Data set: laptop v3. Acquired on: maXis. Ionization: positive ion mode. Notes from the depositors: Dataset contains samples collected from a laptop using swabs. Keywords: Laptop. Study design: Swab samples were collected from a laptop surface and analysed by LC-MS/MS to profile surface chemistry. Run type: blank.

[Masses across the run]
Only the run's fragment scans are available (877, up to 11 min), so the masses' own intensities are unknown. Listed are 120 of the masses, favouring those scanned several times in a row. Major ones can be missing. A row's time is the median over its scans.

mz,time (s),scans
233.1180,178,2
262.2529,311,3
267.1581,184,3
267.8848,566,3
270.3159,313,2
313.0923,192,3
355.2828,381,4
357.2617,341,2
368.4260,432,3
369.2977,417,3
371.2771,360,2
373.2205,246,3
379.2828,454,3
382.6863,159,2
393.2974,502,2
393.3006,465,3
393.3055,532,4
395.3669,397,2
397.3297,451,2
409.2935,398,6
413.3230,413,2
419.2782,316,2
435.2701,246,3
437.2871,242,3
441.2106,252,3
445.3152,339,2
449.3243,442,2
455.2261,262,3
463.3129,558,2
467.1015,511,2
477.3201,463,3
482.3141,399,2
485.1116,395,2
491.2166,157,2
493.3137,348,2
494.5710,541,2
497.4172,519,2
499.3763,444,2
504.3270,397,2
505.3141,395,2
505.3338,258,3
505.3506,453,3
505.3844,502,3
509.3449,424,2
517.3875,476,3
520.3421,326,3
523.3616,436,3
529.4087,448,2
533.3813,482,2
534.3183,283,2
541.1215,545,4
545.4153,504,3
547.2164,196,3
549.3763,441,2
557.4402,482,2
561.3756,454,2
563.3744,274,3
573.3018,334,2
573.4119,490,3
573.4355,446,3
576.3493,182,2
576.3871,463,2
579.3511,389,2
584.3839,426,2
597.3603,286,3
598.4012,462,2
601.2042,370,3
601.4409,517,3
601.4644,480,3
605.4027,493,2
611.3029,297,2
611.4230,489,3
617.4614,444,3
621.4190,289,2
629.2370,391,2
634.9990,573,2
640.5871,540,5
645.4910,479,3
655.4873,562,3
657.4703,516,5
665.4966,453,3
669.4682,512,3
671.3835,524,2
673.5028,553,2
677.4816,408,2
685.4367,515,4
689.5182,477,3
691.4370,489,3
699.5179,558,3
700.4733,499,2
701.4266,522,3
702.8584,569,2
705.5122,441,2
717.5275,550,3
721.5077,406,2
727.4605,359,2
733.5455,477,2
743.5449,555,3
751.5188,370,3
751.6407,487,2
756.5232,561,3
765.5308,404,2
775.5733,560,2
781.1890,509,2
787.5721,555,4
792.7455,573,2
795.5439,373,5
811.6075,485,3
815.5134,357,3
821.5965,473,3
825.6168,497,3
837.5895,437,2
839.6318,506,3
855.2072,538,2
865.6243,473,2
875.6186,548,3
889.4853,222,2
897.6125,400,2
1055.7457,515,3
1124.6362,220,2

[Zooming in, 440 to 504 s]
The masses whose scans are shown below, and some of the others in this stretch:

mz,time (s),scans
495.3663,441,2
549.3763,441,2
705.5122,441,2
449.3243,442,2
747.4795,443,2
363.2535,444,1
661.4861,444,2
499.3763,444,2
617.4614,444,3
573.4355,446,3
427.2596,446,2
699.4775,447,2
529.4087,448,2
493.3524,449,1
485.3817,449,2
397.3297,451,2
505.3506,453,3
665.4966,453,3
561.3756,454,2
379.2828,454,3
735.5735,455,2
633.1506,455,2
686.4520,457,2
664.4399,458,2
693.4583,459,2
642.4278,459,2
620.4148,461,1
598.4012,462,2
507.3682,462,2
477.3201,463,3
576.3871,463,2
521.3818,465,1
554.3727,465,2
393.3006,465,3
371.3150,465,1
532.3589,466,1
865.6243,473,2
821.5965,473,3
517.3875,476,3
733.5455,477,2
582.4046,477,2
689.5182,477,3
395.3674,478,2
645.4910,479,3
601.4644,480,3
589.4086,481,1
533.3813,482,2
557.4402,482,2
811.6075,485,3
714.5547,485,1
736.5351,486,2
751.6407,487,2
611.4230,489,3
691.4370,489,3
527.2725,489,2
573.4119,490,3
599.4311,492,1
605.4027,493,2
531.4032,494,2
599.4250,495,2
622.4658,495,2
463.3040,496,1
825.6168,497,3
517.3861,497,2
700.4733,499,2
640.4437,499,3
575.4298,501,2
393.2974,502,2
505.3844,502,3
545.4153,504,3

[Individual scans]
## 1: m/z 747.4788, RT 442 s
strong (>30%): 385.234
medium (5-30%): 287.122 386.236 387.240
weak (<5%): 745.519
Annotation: Composition C44H68NaO8+; not identified further. Class: Benzene and substituted derivatives.
Fragment ions: m/z 385.234 C22H34NaO4+

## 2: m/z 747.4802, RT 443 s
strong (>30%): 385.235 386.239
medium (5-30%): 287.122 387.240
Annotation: Composition C44H68NaO8+; not identified further. Class: Benzene and substituted derivatives.

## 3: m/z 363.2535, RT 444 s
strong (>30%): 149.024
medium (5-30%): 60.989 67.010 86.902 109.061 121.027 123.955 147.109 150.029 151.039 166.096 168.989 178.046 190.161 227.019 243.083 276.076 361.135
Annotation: [M+H]+ of C22H34O4; a weak lead is Diheptyl phthalate, CCCCCCCOC(=O)c1ccccc1C(=O)OCCCCCCC or something close to it. Class: Benzene and substituted derivatives.
Ranked candidates for C22H34O4 [M+H]+: Diheptyl phthalate, CCCCCCCOC(=O)c1ccccc1C(=O)OCCCCCCC: 7%; Diisoheptyl phthalate, CC(C)CCCCOC(=O)c1ccccc1C(=O)OCCCCC(C)C: 5%; 2-O-heptan-4-yl 1-O-heptyl benzene-1,2-dicarboxylate, CCCCCCCOC(=O)c1ccccc1C(=O)OC(CCC)CCC: 3%; other: 85%
Fragment ions: m/z 121.027 C7H5O2+; m/z 149.024 C8H5O3+; m/z 151.039 C8H7O3+

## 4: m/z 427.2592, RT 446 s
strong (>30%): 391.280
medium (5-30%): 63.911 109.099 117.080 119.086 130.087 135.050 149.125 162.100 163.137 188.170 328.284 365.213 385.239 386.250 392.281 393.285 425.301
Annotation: Low-mass fragments fit 130.087 C6H12NO2+, 119.086 C9H11+.

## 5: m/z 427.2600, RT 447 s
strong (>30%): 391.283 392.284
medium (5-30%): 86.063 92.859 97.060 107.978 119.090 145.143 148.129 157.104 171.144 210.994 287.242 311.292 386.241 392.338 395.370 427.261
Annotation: Mass differences fit HCl to 391.283.

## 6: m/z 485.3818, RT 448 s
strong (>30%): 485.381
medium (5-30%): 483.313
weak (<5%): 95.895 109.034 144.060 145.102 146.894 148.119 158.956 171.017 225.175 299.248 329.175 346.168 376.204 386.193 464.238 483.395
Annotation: Low-mass fragments fit 145.102 C11H13+.

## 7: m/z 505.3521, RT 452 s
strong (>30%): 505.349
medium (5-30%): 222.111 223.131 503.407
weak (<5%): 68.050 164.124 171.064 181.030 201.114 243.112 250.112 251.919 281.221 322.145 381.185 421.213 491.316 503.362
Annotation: Ion formula probably C30H49O6+. This scan alone may not settle the call.

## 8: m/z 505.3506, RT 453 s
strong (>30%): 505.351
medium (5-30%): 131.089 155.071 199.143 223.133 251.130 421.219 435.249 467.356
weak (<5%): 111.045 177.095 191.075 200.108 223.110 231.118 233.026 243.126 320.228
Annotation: Ion formula probably C30H49O6+. This scan alone may not settle the call.

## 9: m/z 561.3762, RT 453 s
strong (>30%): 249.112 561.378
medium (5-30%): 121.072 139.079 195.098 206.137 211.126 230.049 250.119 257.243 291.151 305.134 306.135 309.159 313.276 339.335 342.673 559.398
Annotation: Not annotated.

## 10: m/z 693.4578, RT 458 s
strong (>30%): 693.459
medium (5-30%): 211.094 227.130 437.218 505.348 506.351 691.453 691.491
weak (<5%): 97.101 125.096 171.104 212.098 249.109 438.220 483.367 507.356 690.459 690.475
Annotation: Composition C37H66NaO10+; not identified further. This scan alone may not settle the call.

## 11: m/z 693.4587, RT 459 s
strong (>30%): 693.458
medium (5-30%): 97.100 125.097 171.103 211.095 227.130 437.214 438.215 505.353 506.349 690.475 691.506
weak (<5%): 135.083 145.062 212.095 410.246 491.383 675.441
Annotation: Ion formula probably C37H66NaO10+. This scan alone may not settle the call.

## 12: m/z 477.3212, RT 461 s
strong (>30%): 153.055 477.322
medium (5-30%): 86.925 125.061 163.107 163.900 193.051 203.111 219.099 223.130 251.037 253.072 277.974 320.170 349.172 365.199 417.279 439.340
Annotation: Ion formula probably C28H45O6+.

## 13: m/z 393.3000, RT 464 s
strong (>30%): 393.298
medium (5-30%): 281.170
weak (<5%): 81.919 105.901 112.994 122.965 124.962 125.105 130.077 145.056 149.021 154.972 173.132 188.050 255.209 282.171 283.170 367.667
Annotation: Ion formula probably C22H42NaO4+. This ion alone may not settle the call.

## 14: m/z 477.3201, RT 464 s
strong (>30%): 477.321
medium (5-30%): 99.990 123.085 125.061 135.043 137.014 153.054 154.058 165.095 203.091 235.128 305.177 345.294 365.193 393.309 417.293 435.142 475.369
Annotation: Ion formula probably C28H45O6+. This scan alone may not settle the call.

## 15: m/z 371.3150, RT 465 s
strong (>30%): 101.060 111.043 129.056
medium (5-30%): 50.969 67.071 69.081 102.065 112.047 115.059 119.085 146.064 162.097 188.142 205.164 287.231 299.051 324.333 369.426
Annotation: Composition C22H43O4+; not identified further.
Fragment ions: m/z 101.060 C5H9O2+; m/z 111.043 C6H7O2+; m/z 119.085 C9H11+

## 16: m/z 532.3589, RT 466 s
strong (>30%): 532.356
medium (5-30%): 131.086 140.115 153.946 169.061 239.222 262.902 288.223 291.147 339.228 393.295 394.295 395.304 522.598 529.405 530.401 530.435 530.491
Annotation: Low-mass fragments fit 131.086 C10H11+.

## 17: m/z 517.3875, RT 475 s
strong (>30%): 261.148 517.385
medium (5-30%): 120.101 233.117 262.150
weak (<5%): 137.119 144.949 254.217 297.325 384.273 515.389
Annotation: C30H54NaO5+; most likely C30H54O5 as [M+Na]+. No structure assigned. This scan alone may not settle the call.
Fragment ions: m/z 233.117 C14H17O3+; m/z 517.385 C30H54NaO5+ precursor

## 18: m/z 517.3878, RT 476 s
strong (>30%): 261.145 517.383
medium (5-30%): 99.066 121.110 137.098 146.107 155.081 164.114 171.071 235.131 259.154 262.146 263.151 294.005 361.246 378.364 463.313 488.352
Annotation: C30H54NaO5+; most likely C30H54O5 as [M+Na]+. No structure assigned. This scan alone may not settle the call.
Fragment ions: m/z 259.154 C13H23O5+; m/z 261.145 C14H22NaO3+; m/z 517.383 C30H54NaO5+ precursor

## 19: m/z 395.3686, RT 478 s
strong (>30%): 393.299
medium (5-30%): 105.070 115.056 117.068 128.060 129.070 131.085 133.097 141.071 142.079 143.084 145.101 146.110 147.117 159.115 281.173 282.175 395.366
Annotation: Ion formula probably C29H47+. This scan alone may not settle the call. Much of the strong signal is not assigned to this ion.

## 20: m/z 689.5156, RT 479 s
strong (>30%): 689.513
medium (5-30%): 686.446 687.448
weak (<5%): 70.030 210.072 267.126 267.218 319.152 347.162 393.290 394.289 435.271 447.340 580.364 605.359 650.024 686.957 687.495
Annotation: Low-mass fragments fit 70.030 C3H4NO+.

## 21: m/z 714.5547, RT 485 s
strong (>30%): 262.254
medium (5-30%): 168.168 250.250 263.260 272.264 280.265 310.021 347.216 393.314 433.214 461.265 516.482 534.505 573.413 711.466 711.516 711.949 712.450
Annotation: Tentatively the lipid HexCer 34:2;O3 (C40H75NO9, [M+H]+).

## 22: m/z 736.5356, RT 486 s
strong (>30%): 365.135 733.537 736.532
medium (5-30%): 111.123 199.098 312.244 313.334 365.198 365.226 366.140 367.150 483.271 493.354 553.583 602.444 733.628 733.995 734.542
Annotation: Appears at about the same time as scan 21, and together they fit one molecule, C40H75NO9, as [M+H]+ there and [M+Na]+ here. Tentatively the lipid HexCer 34:2;O3 (C40H75NO9, [M+Na]+). This ion alone may not settle the call.
Fragment ions: m/z 365.226 C28H29+; m/z 493.354 C29H49O6+; m/z 736.532 C40H75NNaO9+ precursor

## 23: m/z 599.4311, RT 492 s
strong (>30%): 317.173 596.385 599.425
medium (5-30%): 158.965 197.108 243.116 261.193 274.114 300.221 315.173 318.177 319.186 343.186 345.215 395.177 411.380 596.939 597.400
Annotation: Ion formula probably C35H60NaO6+. This scan alone may not settle the call.

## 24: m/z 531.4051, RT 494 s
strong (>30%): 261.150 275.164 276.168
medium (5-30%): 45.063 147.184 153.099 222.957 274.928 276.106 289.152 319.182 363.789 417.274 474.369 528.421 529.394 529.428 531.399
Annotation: Composition C33H55O5+; not identified further.
Fragment ions: m/z 261.150 C16H21O3+; m/z 275.164 C17H23O3+; m/z 474.369 C30H50O4+•; m/z 531.399 C33H55O5+ precursor

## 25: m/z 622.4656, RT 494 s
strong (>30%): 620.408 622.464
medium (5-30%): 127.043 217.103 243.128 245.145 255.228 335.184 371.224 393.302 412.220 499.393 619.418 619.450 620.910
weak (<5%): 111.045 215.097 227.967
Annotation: Low-mass fragments fit 111.045 C6H7O2+.

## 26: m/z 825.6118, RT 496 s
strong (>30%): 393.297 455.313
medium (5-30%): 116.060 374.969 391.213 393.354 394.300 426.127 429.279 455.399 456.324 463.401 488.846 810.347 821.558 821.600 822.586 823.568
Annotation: Ion formula probably C46H86N2O8P+.

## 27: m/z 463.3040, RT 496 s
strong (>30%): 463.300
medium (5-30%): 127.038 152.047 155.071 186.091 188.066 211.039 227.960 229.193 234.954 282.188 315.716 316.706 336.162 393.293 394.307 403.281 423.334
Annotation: Mass differences fit C2H4O2 to 403.281. Low-mass fragments fit 155.071 C8H11O3+.

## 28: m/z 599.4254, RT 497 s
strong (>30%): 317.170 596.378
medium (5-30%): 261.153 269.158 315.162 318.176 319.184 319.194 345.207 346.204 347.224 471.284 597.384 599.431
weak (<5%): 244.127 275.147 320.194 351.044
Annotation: Ion formula probably C35H60NaO6+. This scan alone may not settle the call.
Fragment ions: m/z 317.170 C17H26NaO4+; m/z 345.207 C21H29O4+; m/z 599.431 C35H60NaO6+ precursor

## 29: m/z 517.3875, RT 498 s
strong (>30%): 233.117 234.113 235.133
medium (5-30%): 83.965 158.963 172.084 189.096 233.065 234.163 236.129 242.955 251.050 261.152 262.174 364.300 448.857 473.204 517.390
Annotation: Composition C30H54NaO5+; not identified further. This scan alone may not settle the call.

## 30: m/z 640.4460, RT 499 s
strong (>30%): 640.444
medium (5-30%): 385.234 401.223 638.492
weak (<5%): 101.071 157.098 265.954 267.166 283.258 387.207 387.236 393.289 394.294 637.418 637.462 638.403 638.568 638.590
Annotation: Ion formula probably C37H64NNaO4P+. This scan alone may not settle the call.

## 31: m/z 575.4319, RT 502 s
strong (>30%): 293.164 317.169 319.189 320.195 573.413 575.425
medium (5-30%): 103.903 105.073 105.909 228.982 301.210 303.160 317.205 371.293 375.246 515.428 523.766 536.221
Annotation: Ion formula probably C35H59O6+. Much of the strong signal is not assigned to this ion.

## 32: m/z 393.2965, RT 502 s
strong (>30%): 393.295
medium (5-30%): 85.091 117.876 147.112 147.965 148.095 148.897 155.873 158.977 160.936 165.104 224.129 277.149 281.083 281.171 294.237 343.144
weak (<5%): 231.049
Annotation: Low-mass fragments fit 147.112 C6H15N2O2+.

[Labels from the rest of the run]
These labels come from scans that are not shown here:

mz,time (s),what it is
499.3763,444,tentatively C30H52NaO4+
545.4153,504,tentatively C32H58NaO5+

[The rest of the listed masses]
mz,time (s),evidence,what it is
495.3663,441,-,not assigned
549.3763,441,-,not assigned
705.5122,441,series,"likely a PEG-type polymer or detergent, in a series with steps of C2H4O"
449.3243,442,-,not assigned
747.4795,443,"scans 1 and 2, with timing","probably [2M+Na]+ of the molecule that gives 363.2535 (tentatively Diheptyl phthalate or an isomer), usually a lab contaminant"
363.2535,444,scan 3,"tentatively Diheptyl phthalate or an isomer, C22H34O4 [M+H]+, usually a lab contaminant"
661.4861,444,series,"likely a PEG-type polymer or detergent, in a series with steps of C2H4O"
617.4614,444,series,"likely a PEG-type polymer or detergent, in a series with steps of C2H4O"
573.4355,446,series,"likely a PEG-type polymer or detergent, in a series with steps of C2H4O"
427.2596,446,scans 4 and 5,not assigned
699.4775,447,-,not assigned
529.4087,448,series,"likely a PEG-type polymer or detergent, in a series with steps of C2H4O"
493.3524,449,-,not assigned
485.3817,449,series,"likely a PEG-type polymer or detergent, in a series with steps of C2H4O"
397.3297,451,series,"likely a PEG-type polymer or detergent, in a series with steps of C2H4O"
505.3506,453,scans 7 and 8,tentatively C30H49O6+
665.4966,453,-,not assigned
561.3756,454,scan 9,not assigned
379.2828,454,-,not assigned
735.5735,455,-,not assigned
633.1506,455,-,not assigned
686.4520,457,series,"likely a PEG-type polymer or detergent, in a series with steps of C2H4O"
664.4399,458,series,"likely a PEG-type polymer or detergent, in a series with steps of C2H4O"
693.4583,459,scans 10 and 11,probably C37H66NaO10+
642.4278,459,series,"likely a PEG-type polymer or detergent, in a series with steps of C2H4O"
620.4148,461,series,"likely a PEG-type polymer or detergent, in a series with steps of C2H4O"
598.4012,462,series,"likely a PEG-type polymer or detergent, in a series with steps of C2H4O"
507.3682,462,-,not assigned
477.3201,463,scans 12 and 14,tentatively C28H45O6+
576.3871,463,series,"likely a PEG-type polymer or detergent, in a series with steps of C2H4O"
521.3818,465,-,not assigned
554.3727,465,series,"likely a PEG-type polymer or detergent, in a series with steps of C2H4O"
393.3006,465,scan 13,tentatively C22H42NaO4+
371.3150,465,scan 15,C22H43O4+
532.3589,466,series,"likely a PEG-type polymer or detergent, in a series with steps of C2H4O"
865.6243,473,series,"likely a PEG-type polymer or detergent, in a series with steps of C2H4O"
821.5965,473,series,"likely a PEG-type polymer or detergent, in a series with steps of C2H4O"
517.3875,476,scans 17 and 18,probably C30H54O5 [M+Na]+
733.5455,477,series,"likely a PEG-type polymer or detergent, in a series with steps of C2H4O"
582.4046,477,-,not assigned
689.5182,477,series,"likely a PEG-type polymer or detergent, in a series with steps of C2H4O"
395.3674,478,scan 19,tentatively C29H47+ (the spectrum may be mixed)
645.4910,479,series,"likely a PEG-type polymer or detergent, in a series with steps of C2H4O"
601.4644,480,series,"likely a PEG-type polymer or detergent, in a series with steps of C2H4O"
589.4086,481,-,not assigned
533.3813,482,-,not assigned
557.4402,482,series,"likely a PEG-type polymer or detergent, in a series with steps of C2H4O"
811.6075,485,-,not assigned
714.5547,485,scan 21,"tentatively HexCer 34:2;O3, C40H75NO9 [M+H]+"
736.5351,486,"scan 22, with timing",probably [M+Na]+ of the molecule that gives 714.5547 (tentatively HexCer 34:2;O3)
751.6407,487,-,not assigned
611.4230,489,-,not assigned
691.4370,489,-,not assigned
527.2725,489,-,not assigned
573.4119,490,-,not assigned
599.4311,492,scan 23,tentatively C35H60NaO6+
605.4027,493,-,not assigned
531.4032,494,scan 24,C33H55O5+
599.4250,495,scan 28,tentatively C35H60NaO6+
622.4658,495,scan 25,not assigned
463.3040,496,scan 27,not assigned
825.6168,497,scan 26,tentatively C46H86N2O8P+
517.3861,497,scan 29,probably C30H54NaO5+
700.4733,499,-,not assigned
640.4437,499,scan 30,tentatively C37H64NNaO4P+
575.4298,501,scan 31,tentatively C35H59O6+ (the spectrum may be mixed)
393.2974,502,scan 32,not assigned
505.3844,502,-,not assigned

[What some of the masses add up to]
- At 444 s, 2 masses probably come from one molecule, tentatively Diheptyl phthalate or an isomer (C22H34O4), usually a lab contaminant: 363.2535 [M+H]+ and 747.4795 [2M+Na]+.
- At 485 s, 2 masses probably come from one molecule, tentatively HexCer 34:2;O3 (C40H75NO9): 714.5547 [M+H]+ and 736.5351 [M+Na]+.